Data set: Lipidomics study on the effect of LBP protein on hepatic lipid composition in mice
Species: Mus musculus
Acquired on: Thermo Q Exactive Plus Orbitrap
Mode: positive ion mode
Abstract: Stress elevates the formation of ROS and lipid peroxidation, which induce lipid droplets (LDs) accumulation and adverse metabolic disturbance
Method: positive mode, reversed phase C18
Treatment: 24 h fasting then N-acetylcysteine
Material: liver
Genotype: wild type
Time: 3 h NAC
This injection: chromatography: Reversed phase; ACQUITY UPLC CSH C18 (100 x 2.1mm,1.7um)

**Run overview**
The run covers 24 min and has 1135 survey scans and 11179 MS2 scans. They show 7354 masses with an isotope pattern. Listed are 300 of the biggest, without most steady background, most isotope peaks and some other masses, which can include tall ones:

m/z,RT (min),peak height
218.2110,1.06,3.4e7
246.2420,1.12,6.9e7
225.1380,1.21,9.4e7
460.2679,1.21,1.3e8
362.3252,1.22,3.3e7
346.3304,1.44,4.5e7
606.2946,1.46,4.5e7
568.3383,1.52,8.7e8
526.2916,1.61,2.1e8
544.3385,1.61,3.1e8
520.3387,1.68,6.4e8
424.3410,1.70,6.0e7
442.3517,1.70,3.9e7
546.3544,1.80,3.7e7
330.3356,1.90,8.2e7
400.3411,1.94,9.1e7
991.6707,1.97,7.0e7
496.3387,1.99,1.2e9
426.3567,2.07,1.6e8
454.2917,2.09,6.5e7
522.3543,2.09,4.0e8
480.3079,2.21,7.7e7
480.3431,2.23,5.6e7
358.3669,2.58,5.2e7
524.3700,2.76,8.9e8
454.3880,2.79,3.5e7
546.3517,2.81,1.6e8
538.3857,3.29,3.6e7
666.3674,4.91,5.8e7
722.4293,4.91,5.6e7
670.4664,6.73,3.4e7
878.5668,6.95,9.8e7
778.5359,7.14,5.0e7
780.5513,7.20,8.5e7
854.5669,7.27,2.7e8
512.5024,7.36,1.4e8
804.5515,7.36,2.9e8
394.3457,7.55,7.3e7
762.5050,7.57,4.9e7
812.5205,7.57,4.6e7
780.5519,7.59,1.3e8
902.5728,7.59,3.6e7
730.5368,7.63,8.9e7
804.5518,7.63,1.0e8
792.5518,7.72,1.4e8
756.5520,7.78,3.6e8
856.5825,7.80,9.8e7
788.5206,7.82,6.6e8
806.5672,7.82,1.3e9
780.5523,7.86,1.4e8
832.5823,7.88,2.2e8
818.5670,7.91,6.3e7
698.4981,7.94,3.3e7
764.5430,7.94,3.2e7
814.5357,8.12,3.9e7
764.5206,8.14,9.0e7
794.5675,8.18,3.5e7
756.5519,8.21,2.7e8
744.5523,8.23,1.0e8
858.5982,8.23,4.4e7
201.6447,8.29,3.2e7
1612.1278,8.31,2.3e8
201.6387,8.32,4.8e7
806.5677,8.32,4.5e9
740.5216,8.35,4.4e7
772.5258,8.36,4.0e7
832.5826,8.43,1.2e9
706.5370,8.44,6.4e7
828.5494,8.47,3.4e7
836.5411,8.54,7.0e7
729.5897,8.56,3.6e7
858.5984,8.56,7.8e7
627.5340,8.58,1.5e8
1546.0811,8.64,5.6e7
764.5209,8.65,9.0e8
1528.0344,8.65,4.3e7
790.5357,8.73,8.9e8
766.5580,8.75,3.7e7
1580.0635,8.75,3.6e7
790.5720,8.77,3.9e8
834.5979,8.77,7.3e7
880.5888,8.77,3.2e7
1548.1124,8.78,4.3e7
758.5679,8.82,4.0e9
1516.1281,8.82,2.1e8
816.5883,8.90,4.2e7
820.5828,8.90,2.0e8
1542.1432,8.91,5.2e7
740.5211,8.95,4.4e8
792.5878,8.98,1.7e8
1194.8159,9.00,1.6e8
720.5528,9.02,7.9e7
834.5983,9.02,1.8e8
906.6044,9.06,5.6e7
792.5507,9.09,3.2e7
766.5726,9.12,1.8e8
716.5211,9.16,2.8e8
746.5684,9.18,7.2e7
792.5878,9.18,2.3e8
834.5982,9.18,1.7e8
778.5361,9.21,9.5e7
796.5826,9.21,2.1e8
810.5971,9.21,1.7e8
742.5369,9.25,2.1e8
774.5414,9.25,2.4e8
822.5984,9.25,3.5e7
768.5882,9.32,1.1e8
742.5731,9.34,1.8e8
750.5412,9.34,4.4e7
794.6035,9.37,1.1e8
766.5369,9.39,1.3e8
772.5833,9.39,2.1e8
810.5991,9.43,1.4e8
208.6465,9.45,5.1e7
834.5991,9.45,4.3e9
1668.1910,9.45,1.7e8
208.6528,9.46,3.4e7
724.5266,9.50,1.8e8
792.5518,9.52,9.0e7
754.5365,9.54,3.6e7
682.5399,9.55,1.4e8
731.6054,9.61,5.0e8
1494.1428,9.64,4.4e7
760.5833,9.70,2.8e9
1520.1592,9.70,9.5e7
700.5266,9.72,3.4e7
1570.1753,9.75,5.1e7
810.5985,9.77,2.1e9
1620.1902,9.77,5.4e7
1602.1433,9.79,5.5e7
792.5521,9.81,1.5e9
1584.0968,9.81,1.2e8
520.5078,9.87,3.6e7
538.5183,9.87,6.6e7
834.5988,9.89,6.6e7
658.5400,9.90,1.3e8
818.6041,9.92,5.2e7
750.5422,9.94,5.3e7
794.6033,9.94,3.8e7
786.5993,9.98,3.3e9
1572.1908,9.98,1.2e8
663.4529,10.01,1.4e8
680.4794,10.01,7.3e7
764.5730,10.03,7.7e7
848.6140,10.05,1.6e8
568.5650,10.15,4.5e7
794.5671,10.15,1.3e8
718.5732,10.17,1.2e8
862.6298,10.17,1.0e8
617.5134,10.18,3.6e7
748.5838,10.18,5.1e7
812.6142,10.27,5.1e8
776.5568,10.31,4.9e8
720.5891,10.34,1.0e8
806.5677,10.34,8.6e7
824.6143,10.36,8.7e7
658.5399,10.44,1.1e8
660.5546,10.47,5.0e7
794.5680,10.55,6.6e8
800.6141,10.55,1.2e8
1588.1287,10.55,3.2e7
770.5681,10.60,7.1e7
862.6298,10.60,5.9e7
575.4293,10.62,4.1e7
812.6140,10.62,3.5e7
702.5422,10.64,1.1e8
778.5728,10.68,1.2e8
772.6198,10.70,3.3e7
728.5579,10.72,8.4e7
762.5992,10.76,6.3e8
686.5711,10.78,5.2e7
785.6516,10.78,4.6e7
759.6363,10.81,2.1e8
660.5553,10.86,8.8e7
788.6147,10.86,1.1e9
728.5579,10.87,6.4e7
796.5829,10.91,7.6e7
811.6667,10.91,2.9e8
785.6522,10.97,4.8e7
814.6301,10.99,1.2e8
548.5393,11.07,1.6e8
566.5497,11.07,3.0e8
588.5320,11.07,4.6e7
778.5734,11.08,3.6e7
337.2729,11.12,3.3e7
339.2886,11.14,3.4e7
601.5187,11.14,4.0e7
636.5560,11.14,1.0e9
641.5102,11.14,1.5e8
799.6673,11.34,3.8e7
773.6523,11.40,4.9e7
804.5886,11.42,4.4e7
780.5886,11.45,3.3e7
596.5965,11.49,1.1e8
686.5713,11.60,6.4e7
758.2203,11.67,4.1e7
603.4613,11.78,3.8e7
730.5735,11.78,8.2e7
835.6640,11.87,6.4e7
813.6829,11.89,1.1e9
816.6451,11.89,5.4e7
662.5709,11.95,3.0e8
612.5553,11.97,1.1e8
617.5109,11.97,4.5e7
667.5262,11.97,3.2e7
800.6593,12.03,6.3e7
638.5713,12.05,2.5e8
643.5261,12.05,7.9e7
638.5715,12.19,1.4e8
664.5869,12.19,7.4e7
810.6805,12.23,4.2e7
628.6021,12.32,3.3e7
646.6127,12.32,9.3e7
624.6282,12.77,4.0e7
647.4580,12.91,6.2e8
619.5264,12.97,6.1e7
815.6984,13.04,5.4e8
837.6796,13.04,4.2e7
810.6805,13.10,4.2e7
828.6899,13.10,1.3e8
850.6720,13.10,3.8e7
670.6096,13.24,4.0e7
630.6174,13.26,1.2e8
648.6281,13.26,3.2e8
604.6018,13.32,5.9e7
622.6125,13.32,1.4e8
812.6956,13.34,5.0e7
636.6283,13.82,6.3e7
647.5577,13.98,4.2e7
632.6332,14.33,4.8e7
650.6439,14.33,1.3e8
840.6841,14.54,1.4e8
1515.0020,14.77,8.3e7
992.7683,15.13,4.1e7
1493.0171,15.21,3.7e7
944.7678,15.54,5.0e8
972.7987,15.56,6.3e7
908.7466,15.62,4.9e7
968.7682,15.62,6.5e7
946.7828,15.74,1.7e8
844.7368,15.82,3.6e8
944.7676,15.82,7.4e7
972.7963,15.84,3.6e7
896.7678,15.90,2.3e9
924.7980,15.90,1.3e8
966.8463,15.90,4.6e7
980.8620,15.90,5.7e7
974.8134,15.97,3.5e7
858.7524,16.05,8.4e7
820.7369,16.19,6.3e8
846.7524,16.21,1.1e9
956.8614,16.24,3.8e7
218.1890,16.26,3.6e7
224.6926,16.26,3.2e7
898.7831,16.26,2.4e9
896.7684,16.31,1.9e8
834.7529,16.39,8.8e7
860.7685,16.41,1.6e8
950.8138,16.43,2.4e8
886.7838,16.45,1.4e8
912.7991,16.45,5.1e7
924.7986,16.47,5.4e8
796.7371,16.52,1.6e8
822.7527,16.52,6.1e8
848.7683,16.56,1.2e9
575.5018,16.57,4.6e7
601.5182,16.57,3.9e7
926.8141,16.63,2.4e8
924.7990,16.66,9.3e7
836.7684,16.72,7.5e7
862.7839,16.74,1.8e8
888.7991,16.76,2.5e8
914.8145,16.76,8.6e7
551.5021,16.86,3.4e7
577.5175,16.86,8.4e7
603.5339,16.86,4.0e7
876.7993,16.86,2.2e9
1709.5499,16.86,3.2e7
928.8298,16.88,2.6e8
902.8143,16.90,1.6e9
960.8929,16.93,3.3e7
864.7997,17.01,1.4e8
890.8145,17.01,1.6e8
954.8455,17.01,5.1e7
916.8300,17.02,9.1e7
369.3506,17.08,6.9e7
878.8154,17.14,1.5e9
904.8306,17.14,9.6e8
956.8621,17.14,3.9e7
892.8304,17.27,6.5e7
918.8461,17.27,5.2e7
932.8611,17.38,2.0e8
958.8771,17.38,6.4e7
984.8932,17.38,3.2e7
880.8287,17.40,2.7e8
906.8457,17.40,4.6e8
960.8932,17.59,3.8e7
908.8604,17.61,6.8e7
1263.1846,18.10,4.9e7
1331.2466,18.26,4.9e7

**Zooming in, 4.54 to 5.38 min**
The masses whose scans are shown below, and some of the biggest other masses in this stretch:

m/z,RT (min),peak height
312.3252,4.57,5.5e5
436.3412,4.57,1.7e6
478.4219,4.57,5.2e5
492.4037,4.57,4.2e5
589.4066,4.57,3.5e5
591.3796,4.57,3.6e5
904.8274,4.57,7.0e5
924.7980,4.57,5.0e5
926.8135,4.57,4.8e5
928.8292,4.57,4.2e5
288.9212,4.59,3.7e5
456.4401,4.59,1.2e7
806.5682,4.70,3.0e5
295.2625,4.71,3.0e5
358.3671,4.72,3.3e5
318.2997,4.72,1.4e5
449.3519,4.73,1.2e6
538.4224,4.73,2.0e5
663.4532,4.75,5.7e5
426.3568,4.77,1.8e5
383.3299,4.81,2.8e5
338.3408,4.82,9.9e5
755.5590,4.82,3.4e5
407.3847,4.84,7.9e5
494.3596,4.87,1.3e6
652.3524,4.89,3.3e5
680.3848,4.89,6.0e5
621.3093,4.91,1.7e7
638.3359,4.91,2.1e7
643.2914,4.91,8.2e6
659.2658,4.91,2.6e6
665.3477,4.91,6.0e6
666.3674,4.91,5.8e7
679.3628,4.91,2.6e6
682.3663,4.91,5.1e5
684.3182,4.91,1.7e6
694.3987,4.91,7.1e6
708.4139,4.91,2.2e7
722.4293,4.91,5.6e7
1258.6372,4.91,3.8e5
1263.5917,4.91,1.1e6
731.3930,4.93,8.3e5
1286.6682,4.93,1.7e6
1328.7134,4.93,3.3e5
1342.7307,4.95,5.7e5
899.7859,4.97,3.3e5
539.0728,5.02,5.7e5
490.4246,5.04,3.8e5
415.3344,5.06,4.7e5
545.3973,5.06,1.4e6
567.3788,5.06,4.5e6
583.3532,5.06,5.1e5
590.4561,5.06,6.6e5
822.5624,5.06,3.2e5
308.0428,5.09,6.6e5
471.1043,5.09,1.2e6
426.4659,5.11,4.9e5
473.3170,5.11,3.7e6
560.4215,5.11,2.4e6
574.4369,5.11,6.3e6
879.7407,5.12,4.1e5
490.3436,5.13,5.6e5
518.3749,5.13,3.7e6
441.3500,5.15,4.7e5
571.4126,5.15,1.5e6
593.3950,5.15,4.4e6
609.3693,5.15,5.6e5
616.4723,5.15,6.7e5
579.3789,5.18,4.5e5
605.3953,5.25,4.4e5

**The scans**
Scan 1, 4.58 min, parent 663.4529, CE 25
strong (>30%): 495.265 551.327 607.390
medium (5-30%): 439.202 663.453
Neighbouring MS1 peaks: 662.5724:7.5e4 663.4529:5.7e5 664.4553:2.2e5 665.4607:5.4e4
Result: Neutral formula C42H63O4P ([M+H]+); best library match Tris(2,4-di-tert-butylphenyl)phosphate, SMILES CC(C)(C)c1ccc(OP(=O)(Oc2ccc(C(C)(C)C)cc2C(C)(C)C)Oc2ccc(C(C)(C)C)cc2C(C)(C)C)c(C(C)(C)C)c1. Stereochemistry is not determined.
Assigned peaks:
  663.453: C42H64O4P+ precursor
  607.390: C38H56O4P+ (loss of C4H8)
  551.327: C34H48O4P+
  495.265: C30H40O4P+

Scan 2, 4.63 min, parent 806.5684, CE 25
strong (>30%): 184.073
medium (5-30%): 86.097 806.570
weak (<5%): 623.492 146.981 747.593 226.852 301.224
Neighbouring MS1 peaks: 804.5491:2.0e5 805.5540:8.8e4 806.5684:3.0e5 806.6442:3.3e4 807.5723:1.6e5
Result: Ion C46H81NO8P+, likely [M+H]+ of C46H80NO8P; structure open. (p = 0.91). Class: Glycerophospholipids.
Assigned peaks:
  806.570: C46H81NO8P+ precursor
  184.073: C5H15NO4P+
  86.097: C5H12N+

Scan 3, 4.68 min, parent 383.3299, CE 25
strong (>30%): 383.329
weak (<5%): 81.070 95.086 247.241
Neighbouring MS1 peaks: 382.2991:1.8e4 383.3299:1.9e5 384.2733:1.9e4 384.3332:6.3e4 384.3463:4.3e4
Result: Composition C27H43O+; not identified further. (p = 0.98).
Structure candidates, most likely first:
  3,5-cholestadien-7-one, CC(C)CCCC(C)C1CCC2C3C(=O)C=C4C=CCCC4(C)C3CCC12C as [M+H]+ 0.36
  CC(C)CCCC(C)C1CCC2C3C(C=O)=C4C=CCCC4(C)C3CCC12C as [M+H]+ 0.08
  CC(C)CCCC(C)C1CCC2C3=CC=C4CC(=O)CCC4(C)C3CCC21C as [M+H]+ 0.06
  7-Oxocholesterol, CC(C)CCCC(C)C1CCC2C3C(=O)C=C4CC(O)CCC4(C)C3CCC12C as [M+H-H2O]+ 0.03
  none of these 0.47
Assigned peaks:
  383.329: C27H43O+ precursor
  95.086: C7H11+
  81.070: C6H9+

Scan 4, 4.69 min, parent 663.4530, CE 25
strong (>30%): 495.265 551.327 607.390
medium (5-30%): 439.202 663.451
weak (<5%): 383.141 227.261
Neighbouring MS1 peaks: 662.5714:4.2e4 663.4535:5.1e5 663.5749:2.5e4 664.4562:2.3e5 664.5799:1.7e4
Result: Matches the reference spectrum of Tris(2,4-di-tert-butylphenyl)phosphate. Formula C42H63O4P, ion [M+H]+, structure c1(C(C)(C)C)ccc(OP(=O)(Oc2ccc(C(C)(C)C)cc2C(C)(C)C)Oc2ccc(C(C)(C)C)cc2C(C)(C)C)c(C(C)(C)C)c1. (Organic phosphoric acids and derivatives).
Assigned peaks:
  663.451: C42H64O4P+ precursor
  607.390: C38H56O4P+ (loss of C4H8)
  551.327: C34H48O4P+
  495.265: C30H40O4P+
  383.141: C22H24O4P+

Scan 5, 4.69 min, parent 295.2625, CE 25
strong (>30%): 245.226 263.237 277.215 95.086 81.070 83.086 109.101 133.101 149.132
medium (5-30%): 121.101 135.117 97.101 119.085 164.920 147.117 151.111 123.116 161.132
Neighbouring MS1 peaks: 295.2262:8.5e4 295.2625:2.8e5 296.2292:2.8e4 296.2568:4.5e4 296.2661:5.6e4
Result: Composition C19H35O2+; not identified further. (p = 0.99). Class: Fatty Acyls.
Assigned peaks:
  263.237: C18H31O+ (loss of CH4O)
  245.226: C18H29+
  161.132: C12H17+
  149.132: C11H17+
  147.117: C11H15+
  135.117: C10H15+
  133.101: C10H13+
  123.116: C9H15+
  121.101: C9H13+
  119.085: C9H11+
  109.101: C8H13+
  97.101: C7H13+
  95.086: C7H11+
  83.086: C6H11+
  81.070: C6H9+

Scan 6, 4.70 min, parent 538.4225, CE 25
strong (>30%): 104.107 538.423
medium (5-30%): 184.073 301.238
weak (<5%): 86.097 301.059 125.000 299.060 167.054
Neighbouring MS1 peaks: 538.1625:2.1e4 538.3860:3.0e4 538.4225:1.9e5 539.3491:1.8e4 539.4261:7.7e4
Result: Ion C28H61NO6P+, likely [M+H]+ of C28H60NO6P; structure open. (p = 0.96).
Assigned peaks:
  538.423: C28H61NO6P+ precursor
  184.073: C5H15NO4P+
  104.107: C5H14NO+
  86.097: C5H12N+

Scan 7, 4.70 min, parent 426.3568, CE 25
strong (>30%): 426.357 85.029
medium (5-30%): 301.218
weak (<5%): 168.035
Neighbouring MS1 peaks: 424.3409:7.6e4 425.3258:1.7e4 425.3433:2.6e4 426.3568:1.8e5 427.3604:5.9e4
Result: Composition C25H48NO4+; not identified further. (p = 0.93). Class: Fatty Acyls.
Assigned peaks:
  426.357: C25H48NO4+ precursor
  85.029: C4H5O2+

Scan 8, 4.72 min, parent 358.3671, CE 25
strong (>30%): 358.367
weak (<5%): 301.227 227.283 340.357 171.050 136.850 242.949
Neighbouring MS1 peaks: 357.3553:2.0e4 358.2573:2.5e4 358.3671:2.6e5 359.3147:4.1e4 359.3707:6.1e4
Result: Tentative composition C22H48NO2+.

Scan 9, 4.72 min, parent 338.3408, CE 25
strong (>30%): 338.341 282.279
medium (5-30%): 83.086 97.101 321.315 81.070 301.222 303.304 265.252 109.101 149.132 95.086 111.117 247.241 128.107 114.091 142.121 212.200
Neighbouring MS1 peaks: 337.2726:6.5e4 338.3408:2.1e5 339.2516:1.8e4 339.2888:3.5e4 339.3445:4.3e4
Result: Ion C22H44NO+, likely [M+H]+ of C22H43NO; structure open. (p = 0.88).
Assigned peaks:
  338.341: C22H44NO+ precursor
  321.315: C22H41O+ (loss of NH3)
  303.304: C22H39+ (loss of H2O + NH3)
  282.279: C18H36NO+ (loss of C4H8)
  265.252: C18H33O+ (loss of C4H11N)
  149.132: C11H17+
  128.107: C7H14NO+
  114.091: C6H12NO+
  111.117: C8H15+
  109.101: C8H13+
  97.101: C7H13+
  95.086: C7H11+
  83.086: C6H11+
  81.070: C6H9+

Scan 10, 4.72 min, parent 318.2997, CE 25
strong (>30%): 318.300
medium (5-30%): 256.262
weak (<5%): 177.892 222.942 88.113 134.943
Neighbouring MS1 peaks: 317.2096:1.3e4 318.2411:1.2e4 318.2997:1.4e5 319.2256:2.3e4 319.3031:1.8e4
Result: Tentative composition C18H40NO3+.

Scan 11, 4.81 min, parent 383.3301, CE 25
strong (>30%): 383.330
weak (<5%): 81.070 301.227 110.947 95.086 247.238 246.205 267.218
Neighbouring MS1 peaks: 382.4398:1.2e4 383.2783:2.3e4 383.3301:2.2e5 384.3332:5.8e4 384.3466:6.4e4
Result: Tentative composition C27H43O+.

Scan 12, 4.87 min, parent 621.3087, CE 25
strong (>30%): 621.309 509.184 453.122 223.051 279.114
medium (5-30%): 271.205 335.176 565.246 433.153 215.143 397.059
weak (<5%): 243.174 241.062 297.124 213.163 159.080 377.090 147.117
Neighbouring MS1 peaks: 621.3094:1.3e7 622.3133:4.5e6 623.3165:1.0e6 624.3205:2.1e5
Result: Ion C33H51O7P2+, likely [M+H]+ of C33H50O7P2; structure open. (p = 0.96). Class: Benzene and substituted derivatives.
Assigned peaks:
  621.309: C33H51O7P2+ precursor
  565.246: C29H43O7P2+ (loss of C4H8)
  509.184: C25H35O7P2+
  453.122: C21H27O7P2+
  433.153: C19H31O7P2+
  397.059: C17H19O7P2+
  335.176: C12H33O6P2+
  243.174: C17H23O+
  241.062: C11H14O4P+
  223.051: C11H12O3P+
  215.143: C15H19O+
  213.163: C16H21+

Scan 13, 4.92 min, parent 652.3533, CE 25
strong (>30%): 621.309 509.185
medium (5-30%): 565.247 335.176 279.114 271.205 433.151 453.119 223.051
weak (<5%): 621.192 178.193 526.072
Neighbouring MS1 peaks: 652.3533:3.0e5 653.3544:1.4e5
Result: Ion C36H43FN9O2+; neutral C36H42FN9O2, RDBE 20; structure open.
Assigned peaks:
  621.309: C35H38FN8O2+ (loss of CH5N)
  565.247: C31H30FN8O2+ (loss of C5H13N)
  509.185: C27H22FN8O2+
  433.151: C24H17N8O+
  279.114: C17H15N2O2+
  271.205: C12H24FN6+
  223.051: C13H7N2O2+

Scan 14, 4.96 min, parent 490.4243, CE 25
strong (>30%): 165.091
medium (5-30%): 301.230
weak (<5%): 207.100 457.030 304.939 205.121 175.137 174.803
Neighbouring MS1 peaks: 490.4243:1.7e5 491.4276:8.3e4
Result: [M+NH4]+ of C31H52O3; a weak lead is alpha-TOCHOPHERYL ACETATE, CC(=O)Oc1c(C)c(C)c2c(c1C)CCC(C)(CCCC(C)CCCC(C)CCCC(C)C)O2 or something close to it. (p = 0.55). Class: Prenol lipids.
Assigned peaks:
  165.091: C10H13O2+

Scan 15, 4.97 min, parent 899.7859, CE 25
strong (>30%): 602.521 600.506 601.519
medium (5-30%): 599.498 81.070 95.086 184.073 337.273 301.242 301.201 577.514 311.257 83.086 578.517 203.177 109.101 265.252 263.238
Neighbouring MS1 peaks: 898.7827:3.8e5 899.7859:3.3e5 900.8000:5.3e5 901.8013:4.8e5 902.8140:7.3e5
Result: Composition C57H104NO6+; not identified further. The selected precursor is its M+1 isotope peak.

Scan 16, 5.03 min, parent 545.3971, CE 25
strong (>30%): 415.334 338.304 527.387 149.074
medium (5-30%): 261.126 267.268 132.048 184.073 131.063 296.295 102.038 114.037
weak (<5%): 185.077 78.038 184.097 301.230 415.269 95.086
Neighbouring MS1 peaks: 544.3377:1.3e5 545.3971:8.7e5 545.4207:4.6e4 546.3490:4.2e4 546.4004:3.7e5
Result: Ion C29H57N2O5S+, likely [M+H]+ of C29H56N2O5S; structure open. (p = 0.93). Class: Fatty Acyls.
Structure candidates for C29H56N2O5S [M+H]+, most likely first:
  CCCCCCCCCCCCCCCCCC(=O)SCCNC(=O)CCNC(=O)C(O)C(C)(C)CO (in silico) 0.21
  none of these 0.79
Assigned peaks:
  527.387: C29H55N2O4S+ (loss of H2O)
  296.295: C19H38NO+
  267.268: C18H35O+
  261.126: C11H21N2O3S+
  149.074: C5H13N2OS+
  132.048: C5H10NOS+
  131.063: C5H11N2S+
  114.037: C5H8NS+
  102.038: C4H8NS+

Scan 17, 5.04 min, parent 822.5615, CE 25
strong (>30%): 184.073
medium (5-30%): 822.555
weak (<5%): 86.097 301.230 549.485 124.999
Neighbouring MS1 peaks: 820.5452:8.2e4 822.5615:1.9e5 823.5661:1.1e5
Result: Likely the lipid PC 38:6;O (C46H80NO9P, [M+H]+). (p = 0.89).
Assigned peaks:
  184.073: C5H15NO4P+
  86.097: C5H12N+

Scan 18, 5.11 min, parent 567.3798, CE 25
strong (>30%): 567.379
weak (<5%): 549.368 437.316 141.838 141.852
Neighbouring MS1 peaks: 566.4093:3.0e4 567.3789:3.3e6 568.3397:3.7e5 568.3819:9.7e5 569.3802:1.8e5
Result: Comes out with scan 16, and together they fit one molecule, C29H56N2O5S, as [M+H]+ there and [M+Na]+ here. The ion is then C29H56N2NaO5S+.
Assigned peaks:
  567.379: C29H56N2NaO5S+ precursor
  549.368: C29H54N2NaO4S+ (loss of H2O)

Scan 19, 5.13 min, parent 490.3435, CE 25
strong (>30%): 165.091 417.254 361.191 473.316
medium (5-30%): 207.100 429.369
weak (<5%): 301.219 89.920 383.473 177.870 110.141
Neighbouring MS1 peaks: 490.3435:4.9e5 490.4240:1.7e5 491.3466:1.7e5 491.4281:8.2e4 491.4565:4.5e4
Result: Tentative composition C29H49NO3P+. This ion alone may not settle the call.

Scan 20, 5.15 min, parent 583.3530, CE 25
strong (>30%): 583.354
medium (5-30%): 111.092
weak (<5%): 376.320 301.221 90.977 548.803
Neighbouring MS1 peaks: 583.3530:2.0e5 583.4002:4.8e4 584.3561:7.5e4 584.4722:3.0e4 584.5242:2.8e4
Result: Comes out with scan 16, and together they fit one molecule, C29H56N2O5S, as [M+H]+ there and [M+K]+ here. The ion is then C29H56KN2O5S+.
Assigned peaks:
  583.354: C29H56KN2O5S+ precursor
  376.320: C24H42NO2+
  301.221: C17H33O2S+
  111.092: C6H11N2+

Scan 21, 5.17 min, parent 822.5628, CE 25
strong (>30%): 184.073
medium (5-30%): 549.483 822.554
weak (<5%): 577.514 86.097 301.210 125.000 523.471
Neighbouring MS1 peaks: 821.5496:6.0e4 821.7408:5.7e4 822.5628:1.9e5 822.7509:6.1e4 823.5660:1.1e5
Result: Likely the lipid PC 38:6;O (C46H80NO9P, [M+H]+). (p = 0.88).
Assigned peaks:
  184.073: C5H15NO4P+
  86.097: C5H12N+

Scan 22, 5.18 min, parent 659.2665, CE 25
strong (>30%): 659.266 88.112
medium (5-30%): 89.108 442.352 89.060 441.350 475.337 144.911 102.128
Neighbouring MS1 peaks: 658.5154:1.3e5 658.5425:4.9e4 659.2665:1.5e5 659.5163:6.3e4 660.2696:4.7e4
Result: This mass peaks at the same time as that of scan 12, and the two masses fit one molecule, C33H50O7P2, as [M+H]+ there and [M+K]+ here. So this ion is probably C33H50KO7P2+.

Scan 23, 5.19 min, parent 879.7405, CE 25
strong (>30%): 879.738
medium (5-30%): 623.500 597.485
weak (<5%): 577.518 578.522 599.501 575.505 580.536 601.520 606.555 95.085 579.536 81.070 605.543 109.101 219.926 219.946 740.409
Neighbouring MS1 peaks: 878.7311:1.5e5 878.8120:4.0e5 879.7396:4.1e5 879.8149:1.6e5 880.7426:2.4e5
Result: Low-mass fragments fit 109.101 C8H13+, 95.085 C7H11+, 81.070 C6H9+.

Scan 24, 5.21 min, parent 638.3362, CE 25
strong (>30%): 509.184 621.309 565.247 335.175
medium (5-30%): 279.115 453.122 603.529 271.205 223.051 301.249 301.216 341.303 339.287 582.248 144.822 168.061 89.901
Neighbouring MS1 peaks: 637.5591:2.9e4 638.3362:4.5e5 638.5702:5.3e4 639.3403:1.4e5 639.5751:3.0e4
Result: This mass peaks at the same time as that of scan 12, and together they fit one molecule, C33H50O7P2, as [M+H]+ there and [M+NH4]+ here. The ion is then C33H54NO7P2+.
Structure candidates for C33H50O7P2 [M+NH4]+, most likely first:
  CC(C)(C)c1ccc(OP2OCC3(CO2)COP(=O)(Oc2ccc(C(C)(C)C)cc2C(C)(C)C)OC3)c(C(C)(C)C)c1 0.39
  none of these 0.61
Assigned peaks:
  621.309: C33H51O7P2+ (loss of NH3)
  565.247: C29H43O7P2+ (loss of C4H11N)
  453.122: C21H27O7P2+
  335.175: C12H33O6P2+
  301.216: C20H29O2+
  279.115: C15H20O3P+
  271.205: C19H27O+
  223.051: C4H17O6P2+

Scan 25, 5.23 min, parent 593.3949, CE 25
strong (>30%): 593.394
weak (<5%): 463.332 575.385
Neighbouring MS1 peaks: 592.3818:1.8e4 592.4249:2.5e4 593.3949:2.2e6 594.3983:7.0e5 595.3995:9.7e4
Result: Ion C31H58N2NaO5S+, likely [M+Na]+ of C31H58N2O5S; structure open. This ion alone may not settle the call. (p = 0.76).
Assigned peaks:
  593.394: C31H58N2NaO5S+ precursor
  575.385: C31H56N2NaO4S+ (loss of H2O)

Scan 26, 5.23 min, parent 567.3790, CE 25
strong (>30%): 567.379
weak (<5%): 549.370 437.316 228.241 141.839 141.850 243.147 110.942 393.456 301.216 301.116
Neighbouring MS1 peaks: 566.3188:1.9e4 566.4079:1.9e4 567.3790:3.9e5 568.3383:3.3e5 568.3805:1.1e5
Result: This mass peaks at the same time as that of scan 16, and together they fit one molecule, C29H56N2O5S, as [M+H]+ there and [M+Na]+ here. The ion is then C29H56N2NaO5S+.

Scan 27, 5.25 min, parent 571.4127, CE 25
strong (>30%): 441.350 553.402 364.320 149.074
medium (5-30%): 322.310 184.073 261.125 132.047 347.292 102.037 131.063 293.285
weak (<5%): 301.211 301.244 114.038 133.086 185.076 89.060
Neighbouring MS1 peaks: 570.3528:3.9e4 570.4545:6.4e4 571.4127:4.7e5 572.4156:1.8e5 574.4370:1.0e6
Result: Comes out with scan 25, and the two masses fit one molecule, C31H58N2O5S, as [M+Na]+ there and [M+H]+ here. The ion is then C31H59N2O5S+.
Structure candidates for C31H58N2O5S [M+H]+, most likely first:
  CCCCCCCCC=CCCCCCCCCCC(=O)SCCNC(=O)CCNC(=O)C(O)C(C)(C)CO (in silico) 0.16
  none of these 0.84
Assigned peaks:
  347.292: C18H39N2O4+
  322.310: C21H40NO+
  293.285: C20H37O+
  149.074: C5H13N2OS+
  132.047: C5H10NOS+
  131.063: C5H11N2S+
  114.038: C5H8NS+
  102.037: C4H8NS+

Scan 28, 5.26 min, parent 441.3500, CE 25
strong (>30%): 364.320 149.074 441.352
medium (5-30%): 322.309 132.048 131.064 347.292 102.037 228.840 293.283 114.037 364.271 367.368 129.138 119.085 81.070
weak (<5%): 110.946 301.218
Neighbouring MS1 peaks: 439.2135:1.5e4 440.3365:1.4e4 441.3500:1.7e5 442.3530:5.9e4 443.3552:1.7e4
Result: Tentative composition C25H49N2O2S+.

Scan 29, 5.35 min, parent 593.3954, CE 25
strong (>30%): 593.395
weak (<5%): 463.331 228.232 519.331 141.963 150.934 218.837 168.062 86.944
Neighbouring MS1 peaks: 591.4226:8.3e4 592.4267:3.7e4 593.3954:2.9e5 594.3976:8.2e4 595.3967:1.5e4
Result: Tentative composition C31H58N2NaO5S+. This ion alone may not settle the call.

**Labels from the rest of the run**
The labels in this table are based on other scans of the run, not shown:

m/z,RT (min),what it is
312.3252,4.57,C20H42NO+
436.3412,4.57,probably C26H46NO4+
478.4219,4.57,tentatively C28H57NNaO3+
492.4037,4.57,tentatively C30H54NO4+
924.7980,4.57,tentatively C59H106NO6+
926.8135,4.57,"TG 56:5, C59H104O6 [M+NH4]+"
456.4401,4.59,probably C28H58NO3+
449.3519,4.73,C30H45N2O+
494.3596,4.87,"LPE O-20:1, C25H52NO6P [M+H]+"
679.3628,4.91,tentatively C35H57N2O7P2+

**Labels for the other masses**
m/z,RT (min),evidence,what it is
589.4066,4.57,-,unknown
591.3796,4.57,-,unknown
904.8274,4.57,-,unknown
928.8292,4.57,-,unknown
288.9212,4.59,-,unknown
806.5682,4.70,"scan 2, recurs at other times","probably C46H80NO8P [M+H]+ (perhaps background, or a peak's tail)"
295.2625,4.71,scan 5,C19H35O2+
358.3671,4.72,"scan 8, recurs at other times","tentatively C22H48NO2+ (perhaps background, or a peak's tail)"
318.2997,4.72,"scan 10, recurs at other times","tentatively C18H40NO3+ (perhaps background, or a peak's tail)"
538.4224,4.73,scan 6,probably C28H60NO6P [M+H]+
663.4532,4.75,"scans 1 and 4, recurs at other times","putatively Tris(2,4-di-tert-butylphenyl)phosphate, C42H63O4P [M+H]+, usually a lab contaminant (perhaps background, or a peak's tail)"
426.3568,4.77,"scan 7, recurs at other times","C25H48NO4+ (perhaps background, or a peak's tail)"
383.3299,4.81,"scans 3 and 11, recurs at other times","C27H43O+ (perhaps background, or a peak's tail)"
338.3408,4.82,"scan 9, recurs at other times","probably C22H43NO [M+H]+ (perhaps background, or a peak's tail)"
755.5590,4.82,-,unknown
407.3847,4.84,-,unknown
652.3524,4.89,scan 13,C36H43FN9O2+
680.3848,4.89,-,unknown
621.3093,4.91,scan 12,probably C33H50O7P2 [M+H]+
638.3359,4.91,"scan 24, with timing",probably [M+NH4]+ of the molecule that gives 621.3093 (C33H50O7P2)
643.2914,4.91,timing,probably [M+Na]+ of the molecule that gives 621.3093 (C33H50O7P2)
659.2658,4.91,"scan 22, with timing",probably [M+K]+ of the molecule that gives 621.3093 (C33H50O7P2)
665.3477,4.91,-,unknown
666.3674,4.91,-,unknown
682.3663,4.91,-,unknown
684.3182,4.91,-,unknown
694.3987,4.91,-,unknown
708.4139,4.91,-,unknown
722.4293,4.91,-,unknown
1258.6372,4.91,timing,probably [2M+NH4]+ of the molecule that gives 621.3093 (C33H50O7P2)
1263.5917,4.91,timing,probably [2M+Na]+ of the molecule that gives 621.3093 (C33H50O7P2)
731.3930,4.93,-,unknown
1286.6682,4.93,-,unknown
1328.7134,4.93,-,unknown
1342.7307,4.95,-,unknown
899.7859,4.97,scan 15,perhaps an isotope peak of C57H104NO6+
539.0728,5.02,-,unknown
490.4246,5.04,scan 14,"tentatively alpha-TOCHOPHERYL ACETATE or an isomer, C31H52O3 [M+NH4]+"
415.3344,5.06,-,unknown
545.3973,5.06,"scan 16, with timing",probably [M+H]+ of the molecule that gives 567.3788 (C29H56N2O5S)
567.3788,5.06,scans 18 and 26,probably C29H56N2O5S [M+Na]+
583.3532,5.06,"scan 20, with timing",probably [M+K]+ of the molecule that gives 567.3788 (C29H56N2O5S)
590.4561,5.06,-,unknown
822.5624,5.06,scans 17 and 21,"likely PC 38:6;O, C46H80NO9P [M+H]+"
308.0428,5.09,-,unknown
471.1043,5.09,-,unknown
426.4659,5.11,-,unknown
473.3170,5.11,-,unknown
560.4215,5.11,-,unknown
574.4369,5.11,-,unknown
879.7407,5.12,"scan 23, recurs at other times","unknown (perhaps background, or a peak's tail)"
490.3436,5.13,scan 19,tentatively C29H49NO3P+
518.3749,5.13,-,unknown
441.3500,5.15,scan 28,tentatively C25H49N2O2S+
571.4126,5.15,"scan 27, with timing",probably [M+H]+ of the molecule that gives 593.3950 (C31H58N2O5S)
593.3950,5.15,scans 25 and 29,probably C31H58N2O5S [M+Na]+
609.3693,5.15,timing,probably [M+K]+ of the molecule that gives 593.3950 (C31H58N2O5S)
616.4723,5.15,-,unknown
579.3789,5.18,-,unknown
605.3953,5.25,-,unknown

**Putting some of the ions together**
- At 4.91 min, 6 masses probably come from one molecule, C33H50O7P2: 621.3093 [M+H]+, 643.2914 [M+Na]+, 638.3359 [M+NH4]+, 659.2658 [M+K]+, 1263.5917 [2M+Na]+ and 1258.6372 [2M+NH4]+.
- At 5.06 min, 3 masses probably come from one molecule, C29H56N2O5S: 567.3788 [M+Na]+, 545.3973 [M+H]+ and 583.3532 [M+K]+.
- At 5.15 min, 3 masses probably come from one molecule, C31H58N2O5S: 593.3950 [M+Na]+, 571.4126 [M+H]+ and 609.3693 [M+K]+.